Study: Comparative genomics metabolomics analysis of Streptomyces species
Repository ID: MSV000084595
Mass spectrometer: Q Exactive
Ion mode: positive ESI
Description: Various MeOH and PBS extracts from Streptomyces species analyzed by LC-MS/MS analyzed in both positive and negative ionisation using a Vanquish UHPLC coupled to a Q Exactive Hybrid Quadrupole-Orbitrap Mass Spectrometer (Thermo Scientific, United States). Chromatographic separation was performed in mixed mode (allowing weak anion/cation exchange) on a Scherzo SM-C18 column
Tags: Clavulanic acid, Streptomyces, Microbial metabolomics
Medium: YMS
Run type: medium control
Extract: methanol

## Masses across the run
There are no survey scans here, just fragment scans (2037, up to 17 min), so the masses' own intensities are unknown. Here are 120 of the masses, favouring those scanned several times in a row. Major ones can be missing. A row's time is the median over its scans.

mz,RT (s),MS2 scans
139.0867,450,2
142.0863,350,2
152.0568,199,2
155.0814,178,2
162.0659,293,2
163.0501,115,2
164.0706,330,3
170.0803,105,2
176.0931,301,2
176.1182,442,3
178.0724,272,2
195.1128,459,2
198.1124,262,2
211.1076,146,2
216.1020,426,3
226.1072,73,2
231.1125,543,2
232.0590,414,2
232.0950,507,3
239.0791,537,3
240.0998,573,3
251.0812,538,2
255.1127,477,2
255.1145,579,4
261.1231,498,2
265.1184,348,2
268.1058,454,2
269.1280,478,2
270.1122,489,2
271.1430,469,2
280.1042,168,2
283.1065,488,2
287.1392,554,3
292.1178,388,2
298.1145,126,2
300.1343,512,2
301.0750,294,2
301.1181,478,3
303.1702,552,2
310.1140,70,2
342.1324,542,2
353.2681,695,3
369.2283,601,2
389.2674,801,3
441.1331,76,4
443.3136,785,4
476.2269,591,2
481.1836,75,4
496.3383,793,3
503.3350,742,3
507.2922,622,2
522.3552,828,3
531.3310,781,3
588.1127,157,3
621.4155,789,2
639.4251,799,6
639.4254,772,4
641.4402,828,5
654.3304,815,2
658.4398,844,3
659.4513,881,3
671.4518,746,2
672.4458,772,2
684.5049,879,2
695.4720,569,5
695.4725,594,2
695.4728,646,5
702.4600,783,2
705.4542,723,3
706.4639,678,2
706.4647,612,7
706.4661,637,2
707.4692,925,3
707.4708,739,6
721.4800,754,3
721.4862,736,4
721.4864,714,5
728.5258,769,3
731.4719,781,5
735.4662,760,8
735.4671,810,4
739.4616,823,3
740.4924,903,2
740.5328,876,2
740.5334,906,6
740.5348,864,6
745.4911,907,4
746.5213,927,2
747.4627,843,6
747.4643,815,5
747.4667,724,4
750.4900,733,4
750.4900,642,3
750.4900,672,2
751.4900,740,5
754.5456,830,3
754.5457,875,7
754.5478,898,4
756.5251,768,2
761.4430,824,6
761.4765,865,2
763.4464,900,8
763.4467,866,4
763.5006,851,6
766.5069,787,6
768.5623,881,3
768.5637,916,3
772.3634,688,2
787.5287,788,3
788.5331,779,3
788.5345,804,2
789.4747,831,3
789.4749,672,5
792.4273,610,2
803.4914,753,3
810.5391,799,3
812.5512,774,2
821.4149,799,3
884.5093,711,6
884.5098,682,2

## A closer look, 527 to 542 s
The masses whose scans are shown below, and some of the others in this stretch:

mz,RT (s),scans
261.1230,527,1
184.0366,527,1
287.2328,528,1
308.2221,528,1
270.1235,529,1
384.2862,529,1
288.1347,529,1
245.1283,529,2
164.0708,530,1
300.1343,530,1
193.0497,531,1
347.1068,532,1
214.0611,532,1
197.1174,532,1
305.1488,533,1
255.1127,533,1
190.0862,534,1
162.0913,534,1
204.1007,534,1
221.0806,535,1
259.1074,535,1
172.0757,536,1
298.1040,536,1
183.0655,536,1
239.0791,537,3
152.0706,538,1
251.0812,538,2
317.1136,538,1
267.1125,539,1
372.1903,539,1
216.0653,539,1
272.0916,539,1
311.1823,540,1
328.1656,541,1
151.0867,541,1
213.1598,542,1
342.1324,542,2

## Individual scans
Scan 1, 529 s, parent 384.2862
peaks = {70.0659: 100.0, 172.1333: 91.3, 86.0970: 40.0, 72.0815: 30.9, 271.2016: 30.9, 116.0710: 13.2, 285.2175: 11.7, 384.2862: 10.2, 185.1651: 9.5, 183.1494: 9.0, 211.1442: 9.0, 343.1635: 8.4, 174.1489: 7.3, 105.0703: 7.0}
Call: Likely formula C20H37N3O4 ([M+H]+, ion C20H38N3O4+). Likely class: Carboxylic acids and derivatives.
Peaks: 384.2862 = C20H38N3O4+ (precursor); 285.2175 = C15H29N2O3+ loss of C5H9NO; 271.2016 = C14H27N2O3+; 211.1442 = C11H19N2O2+; 185.1651 = C10H21N2O+; 183.1494 = C10H19N2O+; 174.1489 = C9H20NO2+; 172.1333 = C9H18NO2+; 116.0710 = C5H10NO2+; 105.0703 = C8H9+; 86.0970 = C5H12N+; 72.0815 = C4H10N+; 70.0659 = C4H8N+

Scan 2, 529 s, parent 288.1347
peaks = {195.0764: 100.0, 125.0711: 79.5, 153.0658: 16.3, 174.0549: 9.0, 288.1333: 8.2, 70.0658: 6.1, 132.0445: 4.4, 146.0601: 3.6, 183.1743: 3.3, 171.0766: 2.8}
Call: Composition C15H18N3O3+; not identified further.
Peaks: 288.1333 = C15H18N3O3+ (precursor); 195.0764 = C9H11N2O3+ loss of C6H7N; 174.0549 = C10H8NO2+; 153.0658 = C7H9N2O2+; 132.0445 = C8H6NO+; 125.0711 = C6H9N2O+; 70.0658 = C4H8N+

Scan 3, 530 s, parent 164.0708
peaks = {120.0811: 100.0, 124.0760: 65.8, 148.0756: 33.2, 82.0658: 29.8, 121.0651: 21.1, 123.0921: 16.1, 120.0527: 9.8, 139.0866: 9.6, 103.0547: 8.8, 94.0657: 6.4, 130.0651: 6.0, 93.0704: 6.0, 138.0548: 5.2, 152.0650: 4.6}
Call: Ion formula probably C9H10NO2+.
Peaks: 138.0548 = C7H8NO2+ loss of C2H2; 121.0651 = C8H9O+ loss of HNCO; 120.0811 = C8H10N+ loss of CO2; 103.0547 = C8H7+ loss of CH3NO2; 94.0657 = C6H8N+ loss of C3H2O2; 93.0704 = C7H9+ loss of C2HNO2; 82.0658 = C5H8N+ loss of C4H2O2

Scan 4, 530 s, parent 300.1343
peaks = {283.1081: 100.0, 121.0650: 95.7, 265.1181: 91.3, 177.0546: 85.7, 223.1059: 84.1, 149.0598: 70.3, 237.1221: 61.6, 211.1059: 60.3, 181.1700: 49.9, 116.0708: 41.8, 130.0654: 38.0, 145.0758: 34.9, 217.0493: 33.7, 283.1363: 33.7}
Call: Ion formula probably C16H18N3O3+.
Peaks: 283.1081 = C16H15N2O3+ loss of NH3; 217.0493 = C10H7N3O3+•; 177.0546 = C10H9O3+; 149.0598 = C9H9O2+; 145.0758 = C9H9N2+; 130.0654 = C9H8N+; 121.0650 = C8H9O+; 116.0708 = C5H10NO2+

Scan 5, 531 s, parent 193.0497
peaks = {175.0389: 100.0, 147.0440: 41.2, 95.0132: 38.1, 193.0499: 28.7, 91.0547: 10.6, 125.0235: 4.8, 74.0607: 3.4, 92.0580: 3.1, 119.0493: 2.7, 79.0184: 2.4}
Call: Likely formula C10H8O4 ([M+H]+, ion C10H9O4+).
Possible structures for C10H8O4 [M+H]+ (probability): furan-2-yl-[5-(hydroxymethyl)furan-2-yl]methanone, O=C(c1ccco1)c1ccc(CO)o1 21%; Furoin, O=C(c1ccco1)C(O)c1ccco1 7%; none of these 72%
Peaks: 193.0499 = C10H9O4+ (precursor); 175.0389 = C10H7O3+ loss of H2O; 147.0440 = C9H7O2+ loss of CH2O2; 125.0235 = C6H5O3+ loss of C4H4O; 95.0132 = C5H3O2+ loss of C5H6O2; 91.0547 = C7H7+

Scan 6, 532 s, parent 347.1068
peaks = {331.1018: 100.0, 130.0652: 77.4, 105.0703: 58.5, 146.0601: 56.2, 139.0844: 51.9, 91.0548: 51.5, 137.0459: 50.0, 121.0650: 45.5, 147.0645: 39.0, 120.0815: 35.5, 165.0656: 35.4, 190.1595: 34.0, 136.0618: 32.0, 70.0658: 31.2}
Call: By mass alone: 165.0656 C8H9N2O2+, 137.0459 C5H5N4O+, 136.0618 C5H6N5+, 130.0652 C9H8N+, 121.0650 C8H9O+, 120.0815 C8H10N+, 105.0703 C8H9+, 91.0548 C7H7+, 70.0658 C4H8N+. Commonly read as 136.0618 (protonated adenine), 130.0652 (indole methylene), 120.0815 (phenylalanine immonium), though other structures fit. No formula scored well. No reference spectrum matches.

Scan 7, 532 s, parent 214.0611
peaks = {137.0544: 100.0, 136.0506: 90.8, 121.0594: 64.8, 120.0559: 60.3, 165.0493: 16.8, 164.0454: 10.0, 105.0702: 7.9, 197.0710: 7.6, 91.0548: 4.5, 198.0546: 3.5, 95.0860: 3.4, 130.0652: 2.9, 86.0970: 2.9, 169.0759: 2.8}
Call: By mass alone: 120.0559 C6H6N3+, 105.0702 C8H9+. No formula scored well. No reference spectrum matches.

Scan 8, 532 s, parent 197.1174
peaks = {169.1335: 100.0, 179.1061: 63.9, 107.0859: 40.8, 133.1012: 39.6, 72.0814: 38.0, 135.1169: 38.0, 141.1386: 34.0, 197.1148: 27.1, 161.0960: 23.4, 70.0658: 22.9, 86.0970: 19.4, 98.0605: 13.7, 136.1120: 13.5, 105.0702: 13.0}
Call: Precursor loses H2O to 179.1061, 2 H2O to 161.0960, CH2O2 + H2O to 133.1012. By mass alone: 136.1120 C9H14N+, 135.1169 C10H15+, 133.1012 C10H13+, 107.0859 C8H11+, 105.0702 C8H9+, 86.0970 C5H12N+, 72.0814 C4H10N+. Commonly read as 86.0970 (leucine or isoleucine immonium), though other structures fit. No formula scored well. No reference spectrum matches.

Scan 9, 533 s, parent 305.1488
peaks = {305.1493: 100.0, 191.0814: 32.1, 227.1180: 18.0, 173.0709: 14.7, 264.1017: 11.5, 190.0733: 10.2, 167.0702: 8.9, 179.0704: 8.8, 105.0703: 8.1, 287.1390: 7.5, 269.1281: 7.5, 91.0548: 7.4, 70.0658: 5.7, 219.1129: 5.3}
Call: Ion formula probably C16H21N2O4+. The call may need more than this one scan.
Peaks: 305.1493 = C16H21N2O4+ (precursor); 287.1390 = C16H19N2O3+ loss of H2O; 269.1281 = C16H17N2O2+ loss of 2 H2O; 227.1180 = C14H15N2O+ loss of C2H6O3; 219.1129 = C12H15N2O2+ loss of C4H6O2; 191.0814 = C10H11N2O2+; 190.0733 = C10H10N2O2+•; 179.0704 = C10H11O3+; 173.0709 = C10H9N2O+; 167.0702 = C9H11O3+; 105.0703 = C8H9+; 91.0548 = C7H7+; 70.0658 = C4H8N+

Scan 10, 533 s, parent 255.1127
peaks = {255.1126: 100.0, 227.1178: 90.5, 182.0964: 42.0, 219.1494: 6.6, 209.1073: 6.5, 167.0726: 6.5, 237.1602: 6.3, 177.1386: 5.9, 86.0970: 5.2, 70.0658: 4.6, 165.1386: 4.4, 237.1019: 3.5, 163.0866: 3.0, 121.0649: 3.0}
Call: Composition C15H15N2O2+; not identified further.
Peaks: 255.1126 = C15H15N2O2+ (precursor); 227.1178 = C14H15N2O+ loss of CO; 209.1073 = C14H13N2+ loss of CH2O2; 182.0964 = C13H12N+ loss of C2H3NO2; 70.0658 = C4H8N+

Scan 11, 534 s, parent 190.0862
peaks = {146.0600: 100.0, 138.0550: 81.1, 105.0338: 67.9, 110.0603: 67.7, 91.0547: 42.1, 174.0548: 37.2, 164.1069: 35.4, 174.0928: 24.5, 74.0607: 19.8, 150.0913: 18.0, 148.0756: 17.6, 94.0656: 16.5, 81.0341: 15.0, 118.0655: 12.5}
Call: Composition C11H12NO2+; not identified further.
Peaks: 174.0548 = C10H8NO2+ loss of CH4; 148.0756 = C9H10NO+ loss of C2H2O; 146.0600 = C9H8NO+ loss of C2H4O; 138.0550 = C7H8NO2+ loss of C4H4; 118.0655 = C8H8N+ loss of C3H4O2; 110.0603 = C6H8NO+ loss of C5H4O; 105.0338 = C7H5O+ loss of C4H7NO; 94.0656 = C6H8N+ loss of C5H4O2; 91.0547 = C7H7+ loss of C4H5NO2; 81.0341 = C5H5O+; 74.0607 = C3H8NO+

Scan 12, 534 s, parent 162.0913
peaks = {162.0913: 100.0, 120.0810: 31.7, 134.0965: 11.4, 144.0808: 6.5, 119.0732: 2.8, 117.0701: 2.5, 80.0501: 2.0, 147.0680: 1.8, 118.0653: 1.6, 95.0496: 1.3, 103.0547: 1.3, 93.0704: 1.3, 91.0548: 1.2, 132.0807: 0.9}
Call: Composition C10H12NO+; not identified further.
Peaks: 162.0913 = C10H12NO+ (precursor); 144.0808 = C10H10N+ loss of H2O; 134.0965 = C9H12N+ loss of CO; 120.0810 = C8H10N+ loss of C2H2O; 118.0653 = C8H8N+ loss of C2H4O; 117.0701 = C9H9+ loss of CH3NO; 103.0547 = C8H7+ loss of C2H5NO; 95.0496 = C6H7O+ loss of C4H5N; 80.0501 = C5H6N+ loss of C5H6O

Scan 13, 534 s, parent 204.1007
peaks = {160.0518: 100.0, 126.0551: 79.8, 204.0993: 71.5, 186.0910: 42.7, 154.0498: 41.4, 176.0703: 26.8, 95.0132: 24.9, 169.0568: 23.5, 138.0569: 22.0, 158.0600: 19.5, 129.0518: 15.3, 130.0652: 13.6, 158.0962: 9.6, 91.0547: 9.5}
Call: Precursor loses H2O to 186.0910, C2H4 to 176.0703, C2H6O to 158.0600, C6H6 to 126.0551. By mass alone: 158.0962 C11H12N+, 130.0652 C9H8N+, 126.0551 C6H8NO2+, 95.0132 C5H3O2+, 91.0547 C7H7+. No formula scored well. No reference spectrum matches.

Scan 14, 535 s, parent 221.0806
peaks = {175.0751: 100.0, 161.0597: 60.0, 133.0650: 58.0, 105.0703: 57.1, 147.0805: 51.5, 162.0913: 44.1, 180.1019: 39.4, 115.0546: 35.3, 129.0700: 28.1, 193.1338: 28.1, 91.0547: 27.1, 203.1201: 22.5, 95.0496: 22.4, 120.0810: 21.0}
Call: Formula only (level 4): ion C12H13O4+; adduct uncertain.
Peaks: 175.0751 = C11H11O2+ loss of CH2O2; 161.0597 = C10H9O2+ loss of C2H4O2; 147.0805 = C10H11O+ loss of C2H2O3; 133.0650 = C9H9O+ loss of C3H4O3; 129.0700 = C10H9+ loss of C2H4O4; 115.0546 = C9H7+; 105.0703 = C8H9+; 95.0496 = C6H7O+; 91.0547 = C7H7+

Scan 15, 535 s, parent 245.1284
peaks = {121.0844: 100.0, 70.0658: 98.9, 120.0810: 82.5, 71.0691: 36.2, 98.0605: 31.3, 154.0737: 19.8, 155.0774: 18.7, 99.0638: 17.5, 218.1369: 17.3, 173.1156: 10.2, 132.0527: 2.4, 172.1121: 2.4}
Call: [M+H]+ of C14H16N2O2; probably cyclo(L-Phe-D-Pro), O=C1NC(Cc2ccccc2)C(=O)N2CCCC12 or a near isomer. Likely class: Carboxylic acids and derivatives.
Peaks: 154.0737 = C7H10N2O2+•; 120.0810 = C8H10N+; 98.0605 = C5H8NO+; 70.0658 = C4H8N+

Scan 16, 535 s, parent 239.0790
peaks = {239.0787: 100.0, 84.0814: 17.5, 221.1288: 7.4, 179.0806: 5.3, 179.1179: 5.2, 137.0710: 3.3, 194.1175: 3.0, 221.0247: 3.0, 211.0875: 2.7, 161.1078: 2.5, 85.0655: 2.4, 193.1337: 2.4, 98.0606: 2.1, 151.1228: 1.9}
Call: Composition C12H12N2NaO2+; not identified further. This ion alone may not settle the call.

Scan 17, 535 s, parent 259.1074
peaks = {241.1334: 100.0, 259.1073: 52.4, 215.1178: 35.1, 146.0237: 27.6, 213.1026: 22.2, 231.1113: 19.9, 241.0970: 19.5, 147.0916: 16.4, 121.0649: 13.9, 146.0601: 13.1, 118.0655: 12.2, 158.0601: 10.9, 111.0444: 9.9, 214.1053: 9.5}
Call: Ion formula probably C14H15N2O3+.
Peaks: 259.1073 = C14H15N2O3+ (precursor); 241.0970 = C14H13N2O2+ loss of H2O; 215.1178 = C13H15N2O+ loss of CO2; 213.1026 = C13H13N2O+ loss of CH2O2; 158.0601 = C10H8NO+; 147.0916 = C9H11N2+; 146.0601 = C9H8NO+; 121.0649 = C8H9O+; 118.0655 = C8H8N+; 111.0444 = C6H7O2+

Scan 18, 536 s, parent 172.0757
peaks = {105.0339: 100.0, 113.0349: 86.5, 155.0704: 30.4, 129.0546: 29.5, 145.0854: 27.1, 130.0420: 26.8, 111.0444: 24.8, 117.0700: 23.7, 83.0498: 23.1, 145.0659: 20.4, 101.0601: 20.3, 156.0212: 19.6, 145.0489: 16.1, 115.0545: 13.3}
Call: Composition C11H10NO+; not identified further. This ion alone may not settle the call. Much of the strong signal is not assigned to this ion.

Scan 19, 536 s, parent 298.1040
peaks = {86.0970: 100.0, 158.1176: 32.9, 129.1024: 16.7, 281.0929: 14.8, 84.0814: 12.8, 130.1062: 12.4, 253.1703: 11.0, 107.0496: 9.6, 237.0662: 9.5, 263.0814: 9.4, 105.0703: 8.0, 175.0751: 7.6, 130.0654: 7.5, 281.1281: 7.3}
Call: By mass alone: 158.1176 C8H16NO2+, 130.0654 C9H8N+, 129.1024 C6H13N2O+, 107.0496 C7H7O+, 105.0703 C8H9+, 86.0970 C5H12N+, 84.0814 C5H10N+. Commonly read as 86.0970 (leucine or isoleucine immonium), though other structures fit. Tentative formulas, best first: C10H21NO7P+, score 0.10. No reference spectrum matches.

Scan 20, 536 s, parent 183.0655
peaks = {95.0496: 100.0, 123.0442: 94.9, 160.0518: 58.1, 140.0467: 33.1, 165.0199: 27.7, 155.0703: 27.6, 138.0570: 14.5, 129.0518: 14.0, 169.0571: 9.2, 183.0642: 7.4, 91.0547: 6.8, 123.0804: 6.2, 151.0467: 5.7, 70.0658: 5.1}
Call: Ion formula probably C9H11O4+.
Peaks: 183.0642 = C9H11O4+ (precursor); 155.0703 = C8H11O3+ loss of CO; 140.0467 = C7H8O3+•; 123.0442 = C7H7O2+ loss of C2H4O2; 95.0496 = C6H7O+ loss of C3H4O3; 91.0547 = C7H7+ loss of C2H4O4

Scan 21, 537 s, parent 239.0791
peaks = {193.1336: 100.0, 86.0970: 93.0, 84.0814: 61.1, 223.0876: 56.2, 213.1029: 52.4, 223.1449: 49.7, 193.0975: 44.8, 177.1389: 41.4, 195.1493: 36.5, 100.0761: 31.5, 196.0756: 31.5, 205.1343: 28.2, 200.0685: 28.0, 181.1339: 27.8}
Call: Composition C12H12N2NaO2+; not identified further. This ion alone may not settle the call. Much of the strong signal is not assigned to this ion.

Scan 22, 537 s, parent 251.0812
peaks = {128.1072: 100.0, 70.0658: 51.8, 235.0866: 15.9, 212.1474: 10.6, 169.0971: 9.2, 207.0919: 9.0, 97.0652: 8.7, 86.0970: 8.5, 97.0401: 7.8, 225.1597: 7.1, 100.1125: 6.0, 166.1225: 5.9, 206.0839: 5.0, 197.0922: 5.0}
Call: By mass alone: 169.0971 C8H13N2O2+, 128.1072 C7H14NO+, 100.1125 C6H14N+, 97.0652 C6H9O+, 97.0401 C4H5N2O+, 86.0970 C5H12N+. No formula scored well. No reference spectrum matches.

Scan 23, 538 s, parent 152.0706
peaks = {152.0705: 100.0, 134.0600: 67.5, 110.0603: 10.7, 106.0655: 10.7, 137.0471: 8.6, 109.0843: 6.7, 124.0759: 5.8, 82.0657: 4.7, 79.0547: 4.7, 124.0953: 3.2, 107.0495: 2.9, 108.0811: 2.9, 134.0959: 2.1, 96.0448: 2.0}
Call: Composition C8H10NO2+; not identified further.
Peaks: 152.0705 = C8H10NO2+ (precursor); 137.0471 = C7H7NO2+•; 134.0600 = C8H8NO+ loss of H2O; 124.0759 = C7H10NO+ loss of CO; 110.0603 = C6H8NO+ loss of C2H2O; 108.0811 = C7H10N+ loss of CO2; 107.0495 = C7H7O+ loss of CH3NO; 106.0655 = C7H8N+ loss of CH2O2; 82.0657 = C5H8N+ loss of C3H2O2; 79.0547 = C6H7+ loss of C2H3NO2

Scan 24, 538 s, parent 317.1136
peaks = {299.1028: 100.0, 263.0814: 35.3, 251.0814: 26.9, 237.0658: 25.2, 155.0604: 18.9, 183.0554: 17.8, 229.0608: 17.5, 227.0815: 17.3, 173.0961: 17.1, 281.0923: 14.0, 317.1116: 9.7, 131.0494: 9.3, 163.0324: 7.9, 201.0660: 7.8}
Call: Likely formula C16H16N2O5 ([M+H]+, ion C16H17N2O5+).
Peaks: 317.1116 = C16H17N2O5+ (precursor); 299.1028 = C16H15N2O4+ loss of H2O; 281.0923 = C16H13N2O3+ loss of 2 H2O; 263.0814 = C16H11N2O2+ loss of 3 H2O; 251.0814 = C15H11N2O2+; 237.0658 = C14H9N2O2+; 229.0608 = C12H9N2O3+ loss of C4H8O2; 227.0815 = C13H11N2O2+ loss of C3H6O3; 201.0660 = C11H9N2O2+; 183.0554 = C11H7N2O+; 173.0961 = C12H13O+; 155.0604 = C10H7N2+; 131.0494 = C9H7O+

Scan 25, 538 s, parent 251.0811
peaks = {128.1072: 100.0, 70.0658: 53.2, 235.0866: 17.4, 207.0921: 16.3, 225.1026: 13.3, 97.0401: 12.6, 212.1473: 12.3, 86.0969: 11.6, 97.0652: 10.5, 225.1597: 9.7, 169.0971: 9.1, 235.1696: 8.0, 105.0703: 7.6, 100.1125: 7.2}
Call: Precursor loses CO2 to 207.0921. By mass alone: 169.0971 C8H13N2O2+, 128.1072 C7H14NO+, 105.0703 C8H9+, 100.1125 C6H14N+, 97.0652 C6H9O+, 97.0401 C4H5N2O+, 86.0969 C5H12N+. No formula scored well. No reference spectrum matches.

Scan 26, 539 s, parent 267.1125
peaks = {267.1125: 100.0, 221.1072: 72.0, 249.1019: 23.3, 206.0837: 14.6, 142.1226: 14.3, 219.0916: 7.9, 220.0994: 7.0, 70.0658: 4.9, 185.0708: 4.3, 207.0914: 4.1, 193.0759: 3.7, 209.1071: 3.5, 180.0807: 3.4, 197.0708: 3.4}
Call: Ion formula probably C16H15N2O2+. This ion alone may not settle the call.
Peaks: 267.1125 = C16H15N2O2+ (precursor); 249.1019 = C16H13N2O+ loss of H2O; 221.1072 = C15H13N2+ loss of CH2O2; 219.0916 = C15H11N2+ loss of CH4O2; 209.1071 = C14H13N2+ loss of C2H2O2; 207.0914 = C14H11N2+ loss of C2H4O2; 206.0837 = C14H10N2+•; 197.0708 = C12H9N2O+ loss of C4H6O; 193.0759 = C13H9N2+ loss of C3H6O2; 185.0708 = C11H9N2O+ loss of C5H6O; 180.0807 = C13H10N+ loss of C3H5NO2; 70.0658 = C4H8N+

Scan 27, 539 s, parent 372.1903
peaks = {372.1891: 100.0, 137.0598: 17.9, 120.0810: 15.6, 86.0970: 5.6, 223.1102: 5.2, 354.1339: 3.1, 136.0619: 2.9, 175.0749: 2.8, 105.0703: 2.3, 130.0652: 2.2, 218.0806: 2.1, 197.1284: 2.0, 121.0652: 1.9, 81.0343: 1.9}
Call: By mass alone: 136.0619 C5H6N5+, 130.0652 C9H8N+, 121.0652 C8H9O+, 120.0810 C8H10N+, 105.0703 C8H9+, 86.0970 C5H12N+. Commonly read as 136.0619 (protonated adenine), 120.0810 (phenylalanine immonium), 86.0970 (leucine or isoleucine immonium), though other structures fit. No formula scored well. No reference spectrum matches.

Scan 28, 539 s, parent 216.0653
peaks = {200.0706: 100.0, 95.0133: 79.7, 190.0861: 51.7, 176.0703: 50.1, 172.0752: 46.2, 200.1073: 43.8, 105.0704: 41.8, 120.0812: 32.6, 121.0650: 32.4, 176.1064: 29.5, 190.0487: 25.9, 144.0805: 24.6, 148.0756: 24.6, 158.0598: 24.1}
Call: Likely formula C12H9NO3 ([M+H]+, ion C12H10NO3+).
Peaks: 172.0752 = C11H10NO+ loss of CO2; 158.0598 = C10H8NO+ loss of C2H2O2; 144.0805 = C10H10N+ loss of C2O3; 95.0133 = C5H3O2+

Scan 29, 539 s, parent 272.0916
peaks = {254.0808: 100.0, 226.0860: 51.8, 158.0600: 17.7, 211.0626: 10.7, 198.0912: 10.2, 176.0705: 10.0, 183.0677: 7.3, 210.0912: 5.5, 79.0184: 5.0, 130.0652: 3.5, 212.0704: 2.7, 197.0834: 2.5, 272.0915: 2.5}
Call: Likely formula C15H13NO4 ([M+H]+, ion C15H14NO4+).
Peaks: 272.0915 = C15H14NO4+ (precursor); 254.0808 = C15H12NO3+ loss of H2O; 226.0860 = C14H12NO2+ loss of CH2O2; 211.0626 = C13H9NO2+•; 210.0912 = C14H12NO+ loss of CH2O3; 198.0912 = C13H12NO+ loss of C2H2O3; 176.0705 = C10H10NO2+ loss of C5H4O2; 158.0600 = C10H8NO+; 79.0184 = C5H3O+

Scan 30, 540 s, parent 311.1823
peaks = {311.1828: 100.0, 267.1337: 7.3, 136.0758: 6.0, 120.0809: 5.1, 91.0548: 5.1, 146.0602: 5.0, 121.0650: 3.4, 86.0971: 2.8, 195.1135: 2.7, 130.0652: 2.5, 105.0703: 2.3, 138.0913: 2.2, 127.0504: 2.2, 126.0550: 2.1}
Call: By mass alone: 138.0913 C8H12NO+, 105.0703 C8H9+, 91.0548 C7H7+, 86.0971 C5H12N+. Commonly read as 91.0548 (benzyl or tropylium), 86.0971 (leucine or isoleucine immonium), though other structures fit. No formula scored well. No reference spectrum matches.

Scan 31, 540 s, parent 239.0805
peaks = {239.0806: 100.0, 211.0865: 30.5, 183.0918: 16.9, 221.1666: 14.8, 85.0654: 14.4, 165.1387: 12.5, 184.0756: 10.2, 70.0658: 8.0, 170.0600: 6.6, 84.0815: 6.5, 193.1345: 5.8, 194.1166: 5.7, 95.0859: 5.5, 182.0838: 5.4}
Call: Precursor loses CO to 211.0865. By mass alone: 85.0654 C5H9O+, 84.0815 C5H10N+. Commonly read as 84.0815 (lysine or pipecolate immonium), though other structures fit. No formula scored well. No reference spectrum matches.

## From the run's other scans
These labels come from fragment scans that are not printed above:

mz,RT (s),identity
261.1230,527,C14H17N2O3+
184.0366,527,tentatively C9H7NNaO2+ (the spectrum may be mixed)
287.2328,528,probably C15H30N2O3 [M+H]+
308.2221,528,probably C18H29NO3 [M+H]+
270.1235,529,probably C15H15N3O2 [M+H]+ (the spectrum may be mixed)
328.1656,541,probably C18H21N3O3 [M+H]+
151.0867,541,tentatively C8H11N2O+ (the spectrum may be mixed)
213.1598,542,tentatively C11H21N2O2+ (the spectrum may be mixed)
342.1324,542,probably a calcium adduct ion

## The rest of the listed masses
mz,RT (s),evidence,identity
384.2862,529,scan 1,probably C20H37N3O4 [M+H]+
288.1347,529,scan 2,C15H18N3O3+
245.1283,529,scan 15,"likely cyclo(L-Phe-D-Pro) or an isomer, C14H16N2O2 [M+H]+"
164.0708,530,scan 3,tentatively C9H10NO2+
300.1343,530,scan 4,tentatively C16H18N3O3+
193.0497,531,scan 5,probably C10H8O4 [M+H]+
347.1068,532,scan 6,unlabelled
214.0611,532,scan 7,unlabelled
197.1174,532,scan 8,unlabelled
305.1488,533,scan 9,tentatively C16H21N2O4+
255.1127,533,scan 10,C15H15N2O2+
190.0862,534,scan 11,C11H12NO2+
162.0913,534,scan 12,C10H12NO+
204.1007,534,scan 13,unlabelled
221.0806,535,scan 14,C12H13O4+
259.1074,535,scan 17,tentatively C14H15N2O3+
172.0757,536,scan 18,probably C11H10NO+ (the spectrum may be mixed)
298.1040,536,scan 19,unlabelled
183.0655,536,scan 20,tentatively C9H11O4+
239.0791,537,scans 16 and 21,probably C12H12N2NaO2+
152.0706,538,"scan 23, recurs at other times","C8H10NO2+ (perhaps background, or a peak's tail)"
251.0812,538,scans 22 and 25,unlabelled
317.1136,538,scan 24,probably C16H16N2O5 [M+H]+
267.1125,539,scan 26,tentatively C16H15N2O2+
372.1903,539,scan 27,unlabelled
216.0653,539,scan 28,probably C12H9NO3 [M+H]+
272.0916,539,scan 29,probably C15H13NO4 [M+H]+
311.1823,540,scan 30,unlabelled